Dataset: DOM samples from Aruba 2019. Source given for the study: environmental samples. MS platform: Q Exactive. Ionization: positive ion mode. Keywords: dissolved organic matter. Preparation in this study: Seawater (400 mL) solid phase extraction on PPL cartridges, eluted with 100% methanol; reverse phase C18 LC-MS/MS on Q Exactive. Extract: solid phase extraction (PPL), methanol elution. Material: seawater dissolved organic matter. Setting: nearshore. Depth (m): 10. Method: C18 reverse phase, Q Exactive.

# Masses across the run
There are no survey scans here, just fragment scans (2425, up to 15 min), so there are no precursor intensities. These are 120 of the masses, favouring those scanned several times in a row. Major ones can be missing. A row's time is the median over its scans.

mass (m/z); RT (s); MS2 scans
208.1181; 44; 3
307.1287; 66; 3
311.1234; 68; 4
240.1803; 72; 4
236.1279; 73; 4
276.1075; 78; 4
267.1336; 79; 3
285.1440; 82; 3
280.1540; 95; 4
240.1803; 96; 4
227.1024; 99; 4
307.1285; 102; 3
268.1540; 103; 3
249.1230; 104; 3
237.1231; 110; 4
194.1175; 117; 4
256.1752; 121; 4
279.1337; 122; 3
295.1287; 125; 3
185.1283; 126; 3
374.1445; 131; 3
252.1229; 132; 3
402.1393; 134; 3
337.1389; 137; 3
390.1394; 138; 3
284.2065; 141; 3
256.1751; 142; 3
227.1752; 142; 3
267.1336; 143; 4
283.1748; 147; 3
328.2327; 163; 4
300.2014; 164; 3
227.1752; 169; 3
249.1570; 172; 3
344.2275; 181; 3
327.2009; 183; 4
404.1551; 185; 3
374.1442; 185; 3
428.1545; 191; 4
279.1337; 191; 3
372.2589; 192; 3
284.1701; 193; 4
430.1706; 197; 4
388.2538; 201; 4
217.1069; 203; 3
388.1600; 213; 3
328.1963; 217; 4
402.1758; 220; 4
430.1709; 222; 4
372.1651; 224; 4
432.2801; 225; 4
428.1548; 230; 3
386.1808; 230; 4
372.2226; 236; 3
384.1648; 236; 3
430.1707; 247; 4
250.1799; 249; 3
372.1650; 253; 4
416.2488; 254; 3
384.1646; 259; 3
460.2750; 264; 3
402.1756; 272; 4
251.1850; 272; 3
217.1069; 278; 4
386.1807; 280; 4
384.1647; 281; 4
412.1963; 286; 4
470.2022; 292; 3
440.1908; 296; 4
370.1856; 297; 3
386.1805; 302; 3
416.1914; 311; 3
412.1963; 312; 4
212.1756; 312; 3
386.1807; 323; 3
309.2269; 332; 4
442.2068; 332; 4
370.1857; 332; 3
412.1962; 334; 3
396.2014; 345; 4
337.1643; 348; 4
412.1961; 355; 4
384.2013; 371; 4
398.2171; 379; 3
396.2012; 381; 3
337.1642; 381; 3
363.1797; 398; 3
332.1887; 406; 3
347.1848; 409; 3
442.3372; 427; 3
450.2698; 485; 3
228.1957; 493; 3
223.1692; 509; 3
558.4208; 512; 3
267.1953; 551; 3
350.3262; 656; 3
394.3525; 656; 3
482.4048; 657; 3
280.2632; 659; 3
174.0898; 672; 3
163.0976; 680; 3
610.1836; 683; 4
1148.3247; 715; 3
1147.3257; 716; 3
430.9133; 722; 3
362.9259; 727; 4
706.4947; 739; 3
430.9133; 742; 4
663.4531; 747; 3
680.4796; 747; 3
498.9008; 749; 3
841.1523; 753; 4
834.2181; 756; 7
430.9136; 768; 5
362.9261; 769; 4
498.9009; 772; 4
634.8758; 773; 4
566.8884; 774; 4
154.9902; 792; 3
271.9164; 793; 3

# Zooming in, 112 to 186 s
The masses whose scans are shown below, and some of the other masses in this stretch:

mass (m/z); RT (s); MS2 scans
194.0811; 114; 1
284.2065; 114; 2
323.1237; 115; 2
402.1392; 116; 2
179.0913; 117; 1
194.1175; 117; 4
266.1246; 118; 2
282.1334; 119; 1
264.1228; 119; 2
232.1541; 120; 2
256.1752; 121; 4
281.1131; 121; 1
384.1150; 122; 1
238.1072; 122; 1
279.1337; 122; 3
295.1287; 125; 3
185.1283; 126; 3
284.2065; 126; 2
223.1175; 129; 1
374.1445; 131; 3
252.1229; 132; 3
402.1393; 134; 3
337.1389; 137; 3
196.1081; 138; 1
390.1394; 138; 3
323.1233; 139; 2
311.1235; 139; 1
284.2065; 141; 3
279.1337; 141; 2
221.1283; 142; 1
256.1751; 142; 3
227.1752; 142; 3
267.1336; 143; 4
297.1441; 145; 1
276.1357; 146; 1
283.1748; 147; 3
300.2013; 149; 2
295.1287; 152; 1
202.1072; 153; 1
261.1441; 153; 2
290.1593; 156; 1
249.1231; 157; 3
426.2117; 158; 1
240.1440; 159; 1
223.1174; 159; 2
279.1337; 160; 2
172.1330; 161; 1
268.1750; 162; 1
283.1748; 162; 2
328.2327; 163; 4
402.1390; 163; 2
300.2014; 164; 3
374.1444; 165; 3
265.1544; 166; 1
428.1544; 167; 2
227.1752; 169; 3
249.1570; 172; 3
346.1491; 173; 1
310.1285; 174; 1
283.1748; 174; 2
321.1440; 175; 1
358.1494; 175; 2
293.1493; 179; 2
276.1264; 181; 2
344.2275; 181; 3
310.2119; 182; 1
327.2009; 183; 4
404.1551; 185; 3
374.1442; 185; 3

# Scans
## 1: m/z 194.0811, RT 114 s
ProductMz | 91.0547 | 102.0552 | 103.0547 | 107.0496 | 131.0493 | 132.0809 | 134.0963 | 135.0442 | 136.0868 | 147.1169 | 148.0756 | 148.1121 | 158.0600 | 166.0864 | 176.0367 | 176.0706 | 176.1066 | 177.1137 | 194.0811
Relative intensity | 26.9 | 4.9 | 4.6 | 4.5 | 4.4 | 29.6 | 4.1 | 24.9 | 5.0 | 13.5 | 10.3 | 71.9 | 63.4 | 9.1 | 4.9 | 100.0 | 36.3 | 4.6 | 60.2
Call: Ion C10H12NO3+, likely [M+H]+ of C10H11NO3; structure open. Confidence 0.81.
Assigned peaks:
194.0811 precursor
176.0706 C10H10NO2+
166.0864 C9H12NO2+
158.0600 C10H8NO+
148.0756 C9H10NO+
135.0442 C8H7O2+
132.0809 C9H10N+
131.0493 C9H7O+
107.0496 C7H7O+
103.0547 C8H7+
102.0552 C4H8NO2+
91.0547 C7H7+

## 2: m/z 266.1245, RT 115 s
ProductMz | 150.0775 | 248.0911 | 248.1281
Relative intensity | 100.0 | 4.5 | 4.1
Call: Ion C11H16N5O3+, likely [M+H]+ of C11H15N5O3; structure open. Confidence 0.97.
Assigned peaks:
150.0775 C6H8N5+

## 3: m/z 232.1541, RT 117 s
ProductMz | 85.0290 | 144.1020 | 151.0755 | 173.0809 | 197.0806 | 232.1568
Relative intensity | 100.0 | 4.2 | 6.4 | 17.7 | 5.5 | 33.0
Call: CAR 4:0, C11H21NO4, [M+H]+; acylcarnitine by its class-specific fragments. The spectrum gives chain length, not branching or attachment site.
Assigned peaks:
232.1568 precursor
173.0809 C8H13O4+
151.0755 C9H11O2+
144.1020 C7H14NO2+
85.0290 C4H5O2+

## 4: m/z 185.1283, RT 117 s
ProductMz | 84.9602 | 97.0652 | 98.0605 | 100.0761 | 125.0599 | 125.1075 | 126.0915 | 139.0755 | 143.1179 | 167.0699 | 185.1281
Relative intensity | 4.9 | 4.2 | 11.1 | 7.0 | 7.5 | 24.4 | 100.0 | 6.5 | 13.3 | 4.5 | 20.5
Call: Ion formula C9H17N2O2+; adduct and structure open. Confidence 0.99.
Assigned peaks:
185.1281 precursor
143.1179 C7H15N2O+
139.0755 C8H11O2+
126.0915 C7H12NO+
125.1075 C7H13N2+
125.0599 C7H9O2+
100.0761 C5H10NO+
98.0605 C5H8NO+
97.0652 C6H9O+

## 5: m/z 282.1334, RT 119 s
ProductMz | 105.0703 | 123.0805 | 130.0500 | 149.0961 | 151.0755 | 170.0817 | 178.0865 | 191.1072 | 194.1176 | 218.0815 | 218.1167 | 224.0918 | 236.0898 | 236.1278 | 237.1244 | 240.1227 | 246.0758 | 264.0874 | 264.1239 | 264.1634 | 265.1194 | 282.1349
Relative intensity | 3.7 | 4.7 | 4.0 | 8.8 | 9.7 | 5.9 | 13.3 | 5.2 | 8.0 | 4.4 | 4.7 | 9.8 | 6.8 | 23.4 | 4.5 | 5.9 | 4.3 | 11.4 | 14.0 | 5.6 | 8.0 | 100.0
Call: Ion C14H20NO5+, likely [M+H]+ of C14H19NO5; structure open. Confidence 0.92.
Assigned peaks:
282.1349 precursor
264.1239 C14H18NO4+
240.1227 C12H18NO4+
236.1278 C13H18NO3+
224.0918 C11H14NO4+
218.0815 C12H12NO3+
194.1176 C11H16NO2+
191.1072 C12H15O2+
178.0865 C10H12NO2+
170.0817 C8H12NO3+
151.0755 C9H11O2+
149.0961 C10H13O+
130.0500 C5H8NO3+
123.0805 C8H11O+
105.0703 C8H9+

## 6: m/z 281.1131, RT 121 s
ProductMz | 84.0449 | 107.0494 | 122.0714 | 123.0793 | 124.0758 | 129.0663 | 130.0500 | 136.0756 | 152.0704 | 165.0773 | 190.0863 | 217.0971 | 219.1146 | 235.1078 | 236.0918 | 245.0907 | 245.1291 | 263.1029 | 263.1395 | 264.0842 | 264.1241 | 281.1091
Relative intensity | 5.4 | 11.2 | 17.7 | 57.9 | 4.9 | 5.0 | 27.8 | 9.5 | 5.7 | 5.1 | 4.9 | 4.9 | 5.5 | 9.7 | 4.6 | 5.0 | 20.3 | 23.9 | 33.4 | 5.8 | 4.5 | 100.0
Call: Neutral losses: H2O to 263.1029, CH2O2 to 235.1078. By mass alone: 152.0704 C8H10NO2+, 136.0756 C8H10NO+, 130.0500 C5H8NO3+, 129.0663 C5H9N2O2+, 124.0758 C7H10NO+, 122.0714 C6H8N3+, 107.0494 C7H7O+, 84.0449 C4H6NO+. Commonly read as 136.0756 (tyrosine immonium), though other structures fit. No confident formula. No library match.

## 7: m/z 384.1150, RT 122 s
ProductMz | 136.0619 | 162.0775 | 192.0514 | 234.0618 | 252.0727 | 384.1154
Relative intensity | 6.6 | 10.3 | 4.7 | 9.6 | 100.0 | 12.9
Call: S-N6-succinyladenosine, C14H17N5O8, [M+H]+, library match (level 2). SMILES O=C(O)CC(Nc1ncnc2c1ncn2C1OC(CO)C(O)C1O)C(=O)O.
Assigned peaks:
384.1154 precursor
252.0727 C9H10N5O4+
162.0775 C7H8N5+
136.0619 C5H6N5+ protonated adenine

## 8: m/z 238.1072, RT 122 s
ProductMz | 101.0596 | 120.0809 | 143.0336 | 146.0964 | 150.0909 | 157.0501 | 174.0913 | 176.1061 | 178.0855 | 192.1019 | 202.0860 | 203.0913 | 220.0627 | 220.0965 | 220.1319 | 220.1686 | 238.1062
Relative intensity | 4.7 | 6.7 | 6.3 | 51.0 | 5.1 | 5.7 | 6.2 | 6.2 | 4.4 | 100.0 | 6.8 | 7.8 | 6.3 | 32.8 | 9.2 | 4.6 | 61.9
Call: Ion C12H16NO4+, likely [M+H]+ of C12H15NO4; structure open. Confidence 0.97.
Assigned peaks:
238.1062 precursor
220.0965 C12H14NO3+
202.0860 C12H12NO2+
192.1019 C11H14NO2+
178.0855 C10H12NO2+
174.0913 C11H12NO+
157.0501 C7H9O4+
150.0909 C9H12NO+
146.0964 C10H12N+
143.0336 C6H7O4+
120.0809 C8H10N+
101.0596 C5H9O2+

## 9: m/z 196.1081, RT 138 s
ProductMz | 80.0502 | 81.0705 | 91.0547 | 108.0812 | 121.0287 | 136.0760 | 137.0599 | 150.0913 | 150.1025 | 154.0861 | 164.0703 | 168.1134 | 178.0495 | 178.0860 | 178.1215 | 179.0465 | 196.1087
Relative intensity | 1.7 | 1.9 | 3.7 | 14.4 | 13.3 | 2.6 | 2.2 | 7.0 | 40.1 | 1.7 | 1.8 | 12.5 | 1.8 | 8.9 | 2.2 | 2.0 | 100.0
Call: Ion formula probably C9H14N3O2+. The call may need more than this one scan. Confidence 0.73.
Assigned peaks:
196.1087 precursor
168.1134 C8H14N3O+
154.0861 C8H12NO2+
150.1025 C8H12N3+
137.0599 C8H9O2+
136.0760 C8H10NO+
121.0287 C7H5O2+
108.0812 C7H10N+
91.0547 C7H7+
81.0705 C6H9+
80.0502 C5H6N+

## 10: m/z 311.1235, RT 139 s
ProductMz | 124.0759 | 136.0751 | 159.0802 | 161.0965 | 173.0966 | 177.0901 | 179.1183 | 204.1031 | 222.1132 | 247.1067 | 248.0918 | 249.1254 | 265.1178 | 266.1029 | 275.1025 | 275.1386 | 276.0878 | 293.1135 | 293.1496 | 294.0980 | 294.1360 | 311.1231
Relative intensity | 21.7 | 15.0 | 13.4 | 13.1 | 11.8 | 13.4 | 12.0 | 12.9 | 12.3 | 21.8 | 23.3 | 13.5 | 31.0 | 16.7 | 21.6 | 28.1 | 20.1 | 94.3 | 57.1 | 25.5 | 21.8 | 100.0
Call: Ion C14H19N2O6+, likely [M+H]+ of C14H18N2O6; structure open. Confidence 0.70.
Assigned peaks:
311.1231 precursor
294.0980 C14H16NO6+
293.1135 C14H17N2O5+
276.0878 C14H14NO5+
275.1025 C14H15N2O4+
266.1029 C13H16NO5+
265.1178 C13H17N2O4+
248.0918 C13H14NO4+
222.1132 C12H16NO3+
204.1031 C12H14NO2+
179.1183 C10H15N2O+
173.0966 C12H13O+
161.0965 C11H13O+
159.0802 C11H11O+
136.0751 C8H10NO+
124.0759 C7H10NO+

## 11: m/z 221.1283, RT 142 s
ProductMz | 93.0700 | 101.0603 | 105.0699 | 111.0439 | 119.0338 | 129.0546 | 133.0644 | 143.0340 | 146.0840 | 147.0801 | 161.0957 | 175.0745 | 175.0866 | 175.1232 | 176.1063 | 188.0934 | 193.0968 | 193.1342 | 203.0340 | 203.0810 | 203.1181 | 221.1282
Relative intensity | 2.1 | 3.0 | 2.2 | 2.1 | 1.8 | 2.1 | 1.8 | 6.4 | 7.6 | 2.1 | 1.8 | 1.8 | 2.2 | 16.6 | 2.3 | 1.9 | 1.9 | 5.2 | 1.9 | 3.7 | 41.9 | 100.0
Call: Ion C12H17N2O2+, likely [M+H]+ of C12H16N2O2; structure open. Confidence 0.73.
Assigned peaks:
221.1282 precursor
203.1181 C12H15N2O+
193.1342 C11H17N2O+
193.0968 C10H13N2O2+
176.1063 C11H14NO+
175.1232 C11H15N2+
175.0866 C10H11N2O+
161.0957 C11H13O+
147.0801 C10H11O+
146.0840 C9H10N2+•
133.0644 C9H9O+
111.0439 C6H7O2+
105.0699 C8H9+
101.0603 C5H9O2+
93.0700 C7H9+

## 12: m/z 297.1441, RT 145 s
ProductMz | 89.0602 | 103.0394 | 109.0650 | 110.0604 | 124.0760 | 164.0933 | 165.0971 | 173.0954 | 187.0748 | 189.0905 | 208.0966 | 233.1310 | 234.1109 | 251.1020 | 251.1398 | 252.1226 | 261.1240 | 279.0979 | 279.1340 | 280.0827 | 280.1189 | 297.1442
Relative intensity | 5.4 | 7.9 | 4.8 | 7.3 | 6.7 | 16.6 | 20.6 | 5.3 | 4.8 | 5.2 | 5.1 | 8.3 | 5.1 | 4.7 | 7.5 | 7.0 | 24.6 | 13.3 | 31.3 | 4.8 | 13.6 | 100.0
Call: Ion formula C14H21N2O5+; adduct and structure open. Confidence 0.97.
Assigned peaks:
297.1442 precursor
280.1189 C14H18NO5+
279.1340 C14H19N2O4+
261.1240 C14H17N2O3+
252.1226 C13H18NO4+
251.1398 C13H19N2O3+
251.1020 C12H15N2O4+
208.0966 C11H14NO3+
189.0905 C12H13O2+
187.0748 C12H11O2+
173.0954 C12H13O+
124.0760 C7H10NO+
110.0604 C6H8NO+
109.0650 C7H9O+
103.0394 C4H7O3+
89.0602 C4H9O2+

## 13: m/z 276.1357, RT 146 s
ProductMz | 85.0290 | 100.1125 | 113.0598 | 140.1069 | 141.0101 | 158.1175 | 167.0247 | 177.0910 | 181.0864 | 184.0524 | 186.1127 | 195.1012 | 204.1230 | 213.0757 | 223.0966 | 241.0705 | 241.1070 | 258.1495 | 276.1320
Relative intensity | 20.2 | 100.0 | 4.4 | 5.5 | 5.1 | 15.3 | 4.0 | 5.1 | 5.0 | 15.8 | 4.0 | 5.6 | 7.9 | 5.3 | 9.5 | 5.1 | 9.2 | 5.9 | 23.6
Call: By mass alone: 158.1175 C8H16NO2+, 140.1069 C8H14NO+, 100.1125 C6H14N+. Tentative formulas, best first: C12H23NO4P+, score 0.42. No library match.

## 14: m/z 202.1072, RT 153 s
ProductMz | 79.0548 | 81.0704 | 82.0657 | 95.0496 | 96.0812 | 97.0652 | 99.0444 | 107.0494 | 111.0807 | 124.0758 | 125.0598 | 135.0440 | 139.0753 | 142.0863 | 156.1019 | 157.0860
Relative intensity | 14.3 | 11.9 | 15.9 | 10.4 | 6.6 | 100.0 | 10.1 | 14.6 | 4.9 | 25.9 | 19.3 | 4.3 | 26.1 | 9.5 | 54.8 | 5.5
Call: Ion formula C9H16NO4+; adduct and structure open. Confidence 0.99.
Assigned peaks:
157.0860 C8H13O3+
156.1019 C8H14NO2+
142.0863 C7H12NO2+
139.0753 C8H11O2+
135.0440 C8H7O2+
125.0598 C7H9O2+
124.0758 C7H10NO+
111.0807 C7H11O+
107.0494 C7H7O+
99.0444 C5H7O2+
97.0652 C6H9O+
96.0812 C6H10N+
95.0496 C6H7O+
82.0657 C5H8N+
81.0704 C6H9+
79.0548 C6H7+

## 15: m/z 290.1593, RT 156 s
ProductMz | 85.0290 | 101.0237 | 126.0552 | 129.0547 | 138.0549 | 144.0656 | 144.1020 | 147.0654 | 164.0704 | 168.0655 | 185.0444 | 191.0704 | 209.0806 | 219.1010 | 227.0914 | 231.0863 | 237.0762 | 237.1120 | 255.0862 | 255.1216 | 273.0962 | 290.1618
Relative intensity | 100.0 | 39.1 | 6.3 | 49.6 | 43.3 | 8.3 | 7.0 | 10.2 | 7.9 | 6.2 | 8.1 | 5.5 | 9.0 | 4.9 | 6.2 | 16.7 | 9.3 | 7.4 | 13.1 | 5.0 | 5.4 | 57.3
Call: acylcarnitine; CAR 6:1;O2; C13H23NO6; [M+H]+. Only the carbons, unsaturation and extra oxygens of the chain are known.
Assigned peaks:
290.1618 precursor
237.1120 C13H17O4+
231.0863 C10H15O6+
227.0914 C11H15O5+
219.1010 C13H15O3+
209.0806 C11H13O4+
191.0704 C11H11O3+
147.0654 C6H11O4+
144.1020 C7H14NO2+
144.0656 C6H10NO3+
138.0549 C7H8NO2+
129.0547 C6H9O3+
126.0552 C6H8NO2+
101.0237 C4H5O3+
85.0290 C4H5O2+

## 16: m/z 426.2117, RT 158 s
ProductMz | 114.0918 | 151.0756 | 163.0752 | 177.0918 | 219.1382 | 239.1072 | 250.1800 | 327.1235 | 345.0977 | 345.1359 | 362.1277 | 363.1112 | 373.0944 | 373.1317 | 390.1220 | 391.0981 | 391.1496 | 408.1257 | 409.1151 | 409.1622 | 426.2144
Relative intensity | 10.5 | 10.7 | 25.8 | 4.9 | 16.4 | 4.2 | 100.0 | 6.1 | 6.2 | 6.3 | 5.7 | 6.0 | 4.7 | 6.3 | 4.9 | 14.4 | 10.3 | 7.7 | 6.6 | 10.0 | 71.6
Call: Ion C21H32NO8+, likely [M+H]+ of C21H31NO8; structure open. Confidence 0.83.
Assigned peaks:
426.2144 precursor
327.1235 C19H19O5+
250.1800 C15H24NO2+
219.1382 C14H19O2+
177.0918 C11H13O2+
163.0752 C10H11O2+
151.0756 C9H11O2+
114.0918 C6H12NO+

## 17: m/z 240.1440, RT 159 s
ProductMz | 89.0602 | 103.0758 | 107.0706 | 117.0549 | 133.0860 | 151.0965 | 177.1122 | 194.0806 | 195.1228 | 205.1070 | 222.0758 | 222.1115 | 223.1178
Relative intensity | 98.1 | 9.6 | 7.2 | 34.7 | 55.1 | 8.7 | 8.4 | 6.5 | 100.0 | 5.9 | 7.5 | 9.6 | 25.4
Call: Ion formula C9H22NO6+; adduct and structure open. Confidence 1.00.
Assigned peaks:
223.1178 C9H19O6+
205.1070 C9H17O5+
195.1228 C8H19O5+
177.1122 C8H17O4+
151.0965 C6H15O4+
133.0860 C6H13O3+
117.0549 C5H9O3+
107.0706 C4H11O3+
103.0758 C5H11O2+
89.0602 C4H9O2+

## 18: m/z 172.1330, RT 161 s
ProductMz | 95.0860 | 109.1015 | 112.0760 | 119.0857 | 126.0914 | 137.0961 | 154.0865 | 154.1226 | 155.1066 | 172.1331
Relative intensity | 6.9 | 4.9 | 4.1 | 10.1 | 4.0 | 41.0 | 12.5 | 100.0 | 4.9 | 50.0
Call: [M+H]+, C9H17NO2, NCC1(CC(=O)O)CCCCC1, gabapentin [level 2] Regioisomers cannot be ruled out by MS2.
Assigned peaks:
172.1331 precursor
155.1066 C9H15O2+
154.1226 C9H16NO+
137.0961 C9H13O+
119.0857 C9H11+
109.1015 C8H13+
95.0860 C7H11+

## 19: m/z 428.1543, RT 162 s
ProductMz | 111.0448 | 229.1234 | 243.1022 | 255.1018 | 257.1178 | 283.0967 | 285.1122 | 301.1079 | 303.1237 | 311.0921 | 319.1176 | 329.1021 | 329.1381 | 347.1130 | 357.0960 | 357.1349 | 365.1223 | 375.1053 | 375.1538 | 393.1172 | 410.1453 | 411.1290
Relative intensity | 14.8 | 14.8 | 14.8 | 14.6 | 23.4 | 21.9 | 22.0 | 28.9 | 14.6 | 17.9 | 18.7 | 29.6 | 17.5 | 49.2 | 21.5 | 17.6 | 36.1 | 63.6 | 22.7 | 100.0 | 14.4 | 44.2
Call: Ion formula C19H26NO10+; adduct and structure open. Confidence 0.99.
Assigned peaks:
411.1290 C19H23O10+
410.1453 C19H24NO9+
393.1172 C19H21O9+
375.1538 C16H25NO9+•
347.1130 C18H19O7+
329.1021 C18H17O6+
319.1176 C17H19O6+
311.0921 C18H15O5+
303.1237 C17H19O5+
301.1079 C17H17O5+
285.1122 C17H17O4+
283.0967 C17H15O4+
257.1178 C16H17O3+
255.1018 C16H15O3+
243.1022 C15H15O3+
229.1234 C15H17O2+
111.0448 C6H7O2+

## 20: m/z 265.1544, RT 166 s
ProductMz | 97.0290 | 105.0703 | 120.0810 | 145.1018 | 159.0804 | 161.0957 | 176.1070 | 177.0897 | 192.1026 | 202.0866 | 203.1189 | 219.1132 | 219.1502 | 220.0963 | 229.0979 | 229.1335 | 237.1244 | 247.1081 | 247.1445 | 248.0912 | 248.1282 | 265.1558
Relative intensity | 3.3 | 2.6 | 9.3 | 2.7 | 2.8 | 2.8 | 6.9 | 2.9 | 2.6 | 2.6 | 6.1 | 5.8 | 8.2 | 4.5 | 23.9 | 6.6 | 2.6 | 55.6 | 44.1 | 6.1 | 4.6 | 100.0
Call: Ion formula C14H21N2O3+; adduct and structure open. A better scan would help confirm this. Confidence 0.97.
Assigned peaks:
265.1558 precursor
248.1282 C14H18NO3+
247.1445 C14H19N2O2+
237.1244 C12H17N2O3+
229.1335 C14H17N2O+
220.0963 C12H14NO3+
219.1502 C13H19N2O+
219.1132 C12H15N2O2+
203.1189 C12H15N2O+
202.0866 C12H12NO2+
192.1026 C11H14NO2+
176.1070 C11H14NO+
161.0957 C11H13O+
159.0804 C11H11O+
145.1018 C11H13+
120.0810 C8H10N+
105.0703 C8H9+
97.0290 C5H5O2+

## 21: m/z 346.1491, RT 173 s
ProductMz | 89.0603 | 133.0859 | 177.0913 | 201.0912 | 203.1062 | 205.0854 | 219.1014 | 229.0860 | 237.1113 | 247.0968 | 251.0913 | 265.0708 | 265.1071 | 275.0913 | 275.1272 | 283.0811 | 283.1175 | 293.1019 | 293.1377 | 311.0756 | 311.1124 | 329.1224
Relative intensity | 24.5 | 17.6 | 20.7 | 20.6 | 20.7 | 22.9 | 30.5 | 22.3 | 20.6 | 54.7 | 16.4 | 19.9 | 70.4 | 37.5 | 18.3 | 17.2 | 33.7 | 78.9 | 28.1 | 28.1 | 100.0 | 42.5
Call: Ion C15H24NO8+, likely [M+NH4]+ of C15H20O8; structure open. Confidence 0.97.
Assigned peaks:
311.1124 C15H19O7+
293.1019 C15H17O6+
283.1175 C14H19O6+
283.0811 C13H15O7+
275.0913 C15H15O5+
265.1071 C14H17O5+
265.0708 C13H13O6+
251.0913 C13H15O5+
247.0968 C14H15O4+
229.0860 C14H13O3+
219.1014 C13H15O3+
205.0854 C12H13O3+
203.1062 C13H15O2+
201.0912 C13H13O2+
177.0913 C11H13O2+
133.0859 C6H13O3+
89.0603 C4H9O2+

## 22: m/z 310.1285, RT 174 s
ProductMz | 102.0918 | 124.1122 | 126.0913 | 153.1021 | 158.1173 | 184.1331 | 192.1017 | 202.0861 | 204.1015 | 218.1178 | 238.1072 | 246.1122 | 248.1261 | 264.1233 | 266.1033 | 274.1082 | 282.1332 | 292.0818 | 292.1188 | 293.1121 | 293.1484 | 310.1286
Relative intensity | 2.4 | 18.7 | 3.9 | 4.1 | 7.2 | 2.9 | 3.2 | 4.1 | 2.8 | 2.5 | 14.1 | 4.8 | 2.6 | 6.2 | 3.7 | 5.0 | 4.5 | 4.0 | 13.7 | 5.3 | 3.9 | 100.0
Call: Ion formula probably C15H20NO6+. Confidence 0.79.
Assigned peaks:
310.1286 precursor
292.1188 C15H18NO5+
282.1332 C14H20NO5+
274.1082 C15H16NO4+
266.1033 C13H16NO5+
264.1233 C14H18NO4+
246.1122 C14H16NO3+
238.1072 C12H16NO4+
218.1178 C13H16NO2+
204.1015 C12H14NO2+
202.0861 C12H12NO2+
192.1017 C11H14NO2+
158.1173 C8H16NO2+
126.0913 C7H12NO+
124.1122 C8H14N+
102.0918 C5H12NO+

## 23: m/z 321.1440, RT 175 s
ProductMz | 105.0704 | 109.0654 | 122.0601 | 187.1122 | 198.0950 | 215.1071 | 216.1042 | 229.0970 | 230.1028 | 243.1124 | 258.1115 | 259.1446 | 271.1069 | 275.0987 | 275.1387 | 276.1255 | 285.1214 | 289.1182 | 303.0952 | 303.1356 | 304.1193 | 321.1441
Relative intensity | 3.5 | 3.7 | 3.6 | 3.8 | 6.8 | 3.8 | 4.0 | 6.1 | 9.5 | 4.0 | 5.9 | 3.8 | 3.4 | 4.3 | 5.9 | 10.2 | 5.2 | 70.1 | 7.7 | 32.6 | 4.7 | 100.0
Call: Ion formula C16H21N2O5+; adduct and structure open. Confidence 1.00.
Assigned peaks:
321.1441 precursor
304.1193 C16H18NO5+
289.1182 C15H17N2O4+
275.1387 C15H19N2O3+
259.1446 C15H19N2O2+
243.1124 C14H15N2O2+
230.1028 C10H16NO5+
229.0970 C13H13N2O2+
215.1071 C14H15O2+
187.1122 C13H15O+
122.0601 C7H8NO+
109.0654 C7H9O+
105.0704 C8H9+

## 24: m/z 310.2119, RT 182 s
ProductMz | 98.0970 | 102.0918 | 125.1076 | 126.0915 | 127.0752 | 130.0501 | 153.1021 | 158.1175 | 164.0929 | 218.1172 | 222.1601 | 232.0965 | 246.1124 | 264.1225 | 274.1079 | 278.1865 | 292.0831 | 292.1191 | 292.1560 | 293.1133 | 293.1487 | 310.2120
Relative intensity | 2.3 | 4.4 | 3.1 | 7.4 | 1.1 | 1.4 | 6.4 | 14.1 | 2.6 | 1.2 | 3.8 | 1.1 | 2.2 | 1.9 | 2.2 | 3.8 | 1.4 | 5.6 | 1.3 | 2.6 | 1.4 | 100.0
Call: Neutral losses: CH4O to 278.1865. By mass alone: 158.1175 C8H16NO2+, 153.1021 C8H13N2O+, 130.0501 C5H8NO3+, 127.0752 C7H11O2+, 126.0915 C7H12NO+, 125.1076 C7H13N2+, 102.0918 C5H12NO+, 98.0970 C6H12N+. Tentative formulas, best first: C16H28N3O3+, score 0.31. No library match.

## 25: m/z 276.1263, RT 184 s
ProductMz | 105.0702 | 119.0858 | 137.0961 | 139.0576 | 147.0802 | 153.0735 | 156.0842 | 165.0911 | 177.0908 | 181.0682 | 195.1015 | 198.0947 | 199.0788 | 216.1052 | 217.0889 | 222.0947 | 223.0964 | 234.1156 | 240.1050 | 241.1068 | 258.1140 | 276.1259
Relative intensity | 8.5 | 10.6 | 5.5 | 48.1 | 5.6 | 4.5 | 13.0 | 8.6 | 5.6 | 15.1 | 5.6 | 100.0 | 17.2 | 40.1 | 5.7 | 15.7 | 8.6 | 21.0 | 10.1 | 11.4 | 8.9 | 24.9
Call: Ion C12H22NO4S+, likely [M+H]+ of C12H21NO4S; structure open. Confidence 0.77.
Assigned peaks:
276.1259 precursor
240.1050 C12H18NO2S+
234.1156 C10H20NO3S+
222.0947 C12H16NOS+
217.0889 C10H17O3S+
216.1052 C10H18NO2S+
199.0788 C10H15O2S+
198.0947 C10H16NOS+
195.1015 C11H15O3+
181.0682 C10H13OS+
177.0908 C11H13O2+
165.0911 C10H13O2+
156.0842 C8H14NS+
153.0735 C9H13S+
147.0802 C10H11O+
139.0576 C8H11S+
137.0961 C9H13O+
119.0858 C9H11+
105.0702 C8H9+

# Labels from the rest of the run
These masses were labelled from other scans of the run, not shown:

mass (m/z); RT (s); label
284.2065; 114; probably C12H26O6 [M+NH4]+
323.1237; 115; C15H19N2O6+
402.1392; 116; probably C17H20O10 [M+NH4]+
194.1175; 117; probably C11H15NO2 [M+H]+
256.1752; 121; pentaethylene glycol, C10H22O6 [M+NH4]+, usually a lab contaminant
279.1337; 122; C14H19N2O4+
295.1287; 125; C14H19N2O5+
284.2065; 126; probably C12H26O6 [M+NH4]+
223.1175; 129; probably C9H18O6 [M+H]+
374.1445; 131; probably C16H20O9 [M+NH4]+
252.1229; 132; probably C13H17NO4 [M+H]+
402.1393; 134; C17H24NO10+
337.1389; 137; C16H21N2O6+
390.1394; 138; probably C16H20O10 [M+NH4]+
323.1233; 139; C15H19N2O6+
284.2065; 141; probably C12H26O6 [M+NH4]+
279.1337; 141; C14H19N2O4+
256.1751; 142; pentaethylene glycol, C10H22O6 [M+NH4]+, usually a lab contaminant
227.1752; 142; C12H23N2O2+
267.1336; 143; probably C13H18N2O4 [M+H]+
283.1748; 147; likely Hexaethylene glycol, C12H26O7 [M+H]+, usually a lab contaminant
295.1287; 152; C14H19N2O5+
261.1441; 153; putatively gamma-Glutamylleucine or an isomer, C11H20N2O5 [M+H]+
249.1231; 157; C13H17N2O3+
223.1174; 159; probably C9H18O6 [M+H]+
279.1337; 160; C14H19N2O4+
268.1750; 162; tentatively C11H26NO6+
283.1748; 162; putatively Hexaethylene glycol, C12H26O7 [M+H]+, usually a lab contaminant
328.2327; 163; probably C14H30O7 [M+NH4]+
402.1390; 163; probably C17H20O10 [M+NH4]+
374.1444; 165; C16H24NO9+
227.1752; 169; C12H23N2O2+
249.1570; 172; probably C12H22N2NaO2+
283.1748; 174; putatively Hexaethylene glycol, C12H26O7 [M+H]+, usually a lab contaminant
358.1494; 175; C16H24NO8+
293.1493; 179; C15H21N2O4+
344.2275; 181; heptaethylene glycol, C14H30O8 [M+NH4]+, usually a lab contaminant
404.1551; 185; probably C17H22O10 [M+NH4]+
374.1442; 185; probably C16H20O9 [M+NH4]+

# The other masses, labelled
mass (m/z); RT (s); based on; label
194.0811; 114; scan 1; probably C10H11NO3 [M+H]+
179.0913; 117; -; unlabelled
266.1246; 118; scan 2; probably C11H15N5O3 [M+H]+
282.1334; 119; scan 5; probably C14H19NO5 [M+H]+
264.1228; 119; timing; probably [M+H-H2O]+ of the molecule that gives 282.1334 (C14H19NO5)
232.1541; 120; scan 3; CAR 4:0, C11H21NO4 [M+H]+
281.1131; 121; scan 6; unlabelled
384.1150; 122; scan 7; putatively S-N6-succinyladenosine, C14H17N5O8 [M+H]+
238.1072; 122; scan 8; probably C12H15NO4 [M+H]+
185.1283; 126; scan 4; C9H17N2O2+
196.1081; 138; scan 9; tentatively C9H14N3O2+
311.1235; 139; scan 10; probably C14H18N2O6 [M+H]+
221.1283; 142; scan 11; probably C12H16N2O2 [M+H]+
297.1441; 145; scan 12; C14H21N2O5+
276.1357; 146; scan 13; unlabelled
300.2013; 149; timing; probably [M+NH4]+ of the molecule that gives 283.1748 (likely Hexaethylene glycol), usually a lab contaminant
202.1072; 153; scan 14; C9H16NO4+
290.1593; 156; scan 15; CAR 6:1;O2, C13H23NO6 [M+H]+
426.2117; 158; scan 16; probably C21H31NO8 [M+H]+
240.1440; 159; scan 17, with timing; probably [M+NH4]+ of the molecule that gives 223.1174 (C9H18O6)
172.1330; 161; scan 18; putatively gabapentin, C9H17NO2 [M+H]+
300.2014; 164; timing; probably [M+NH4]+ of the molecule that gives 283.1748 (putatively Hexaethylene glycol), usually a lab contaminant
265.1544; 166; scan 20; probably C14H21N2O3+
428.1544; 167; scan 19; C19H26NO10+
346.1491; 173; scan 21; probably C15H20O8 [M+NH4]+
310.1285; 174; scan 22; tentatively C15H20NO6+
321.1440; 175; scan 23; C16H21N2O5+
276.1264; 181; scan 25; probably C12H21NO4S [M+H]+
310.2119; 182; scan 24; unlabelled
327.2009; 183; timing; probably [M+H]+ of the molecule that gives 344.2275 (heptaethylene glycol), usually a lab contaminant

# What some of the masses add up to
- At 119 s, 2 masses probably come from one molecule, C14H19NO5: 282.1334 [M+H]+ and 264.1228 [M+H-H2O]+.
- At 147 s, 2 masses probably come from one molecule, likely Hexaethylene glycol (C12H26O7), usually a lab contaminant: 283.1748 [M+H]+ and 300.2013 [M+NH4]+.
- At 159 s, 2 masses probably come from one molecule, C9H18O6: 223.1174 [M+H]+ and 240.1440 [M+NH4]+.
- At 162 s, 2 masses probably come from one molecule, putatively Hexaethylene glycol (C12H26O7), usually a lab contaminant: 283.1748 [M+H]+ and 300.2014 [M+NH4]+.
- At 181 s, 2 masses probably come from one molecule, heptaethylene glycol (C14H30O8), usually a lab contaminant: 344.2275 [M+NH4]+ and 327.2009 [M+H]+.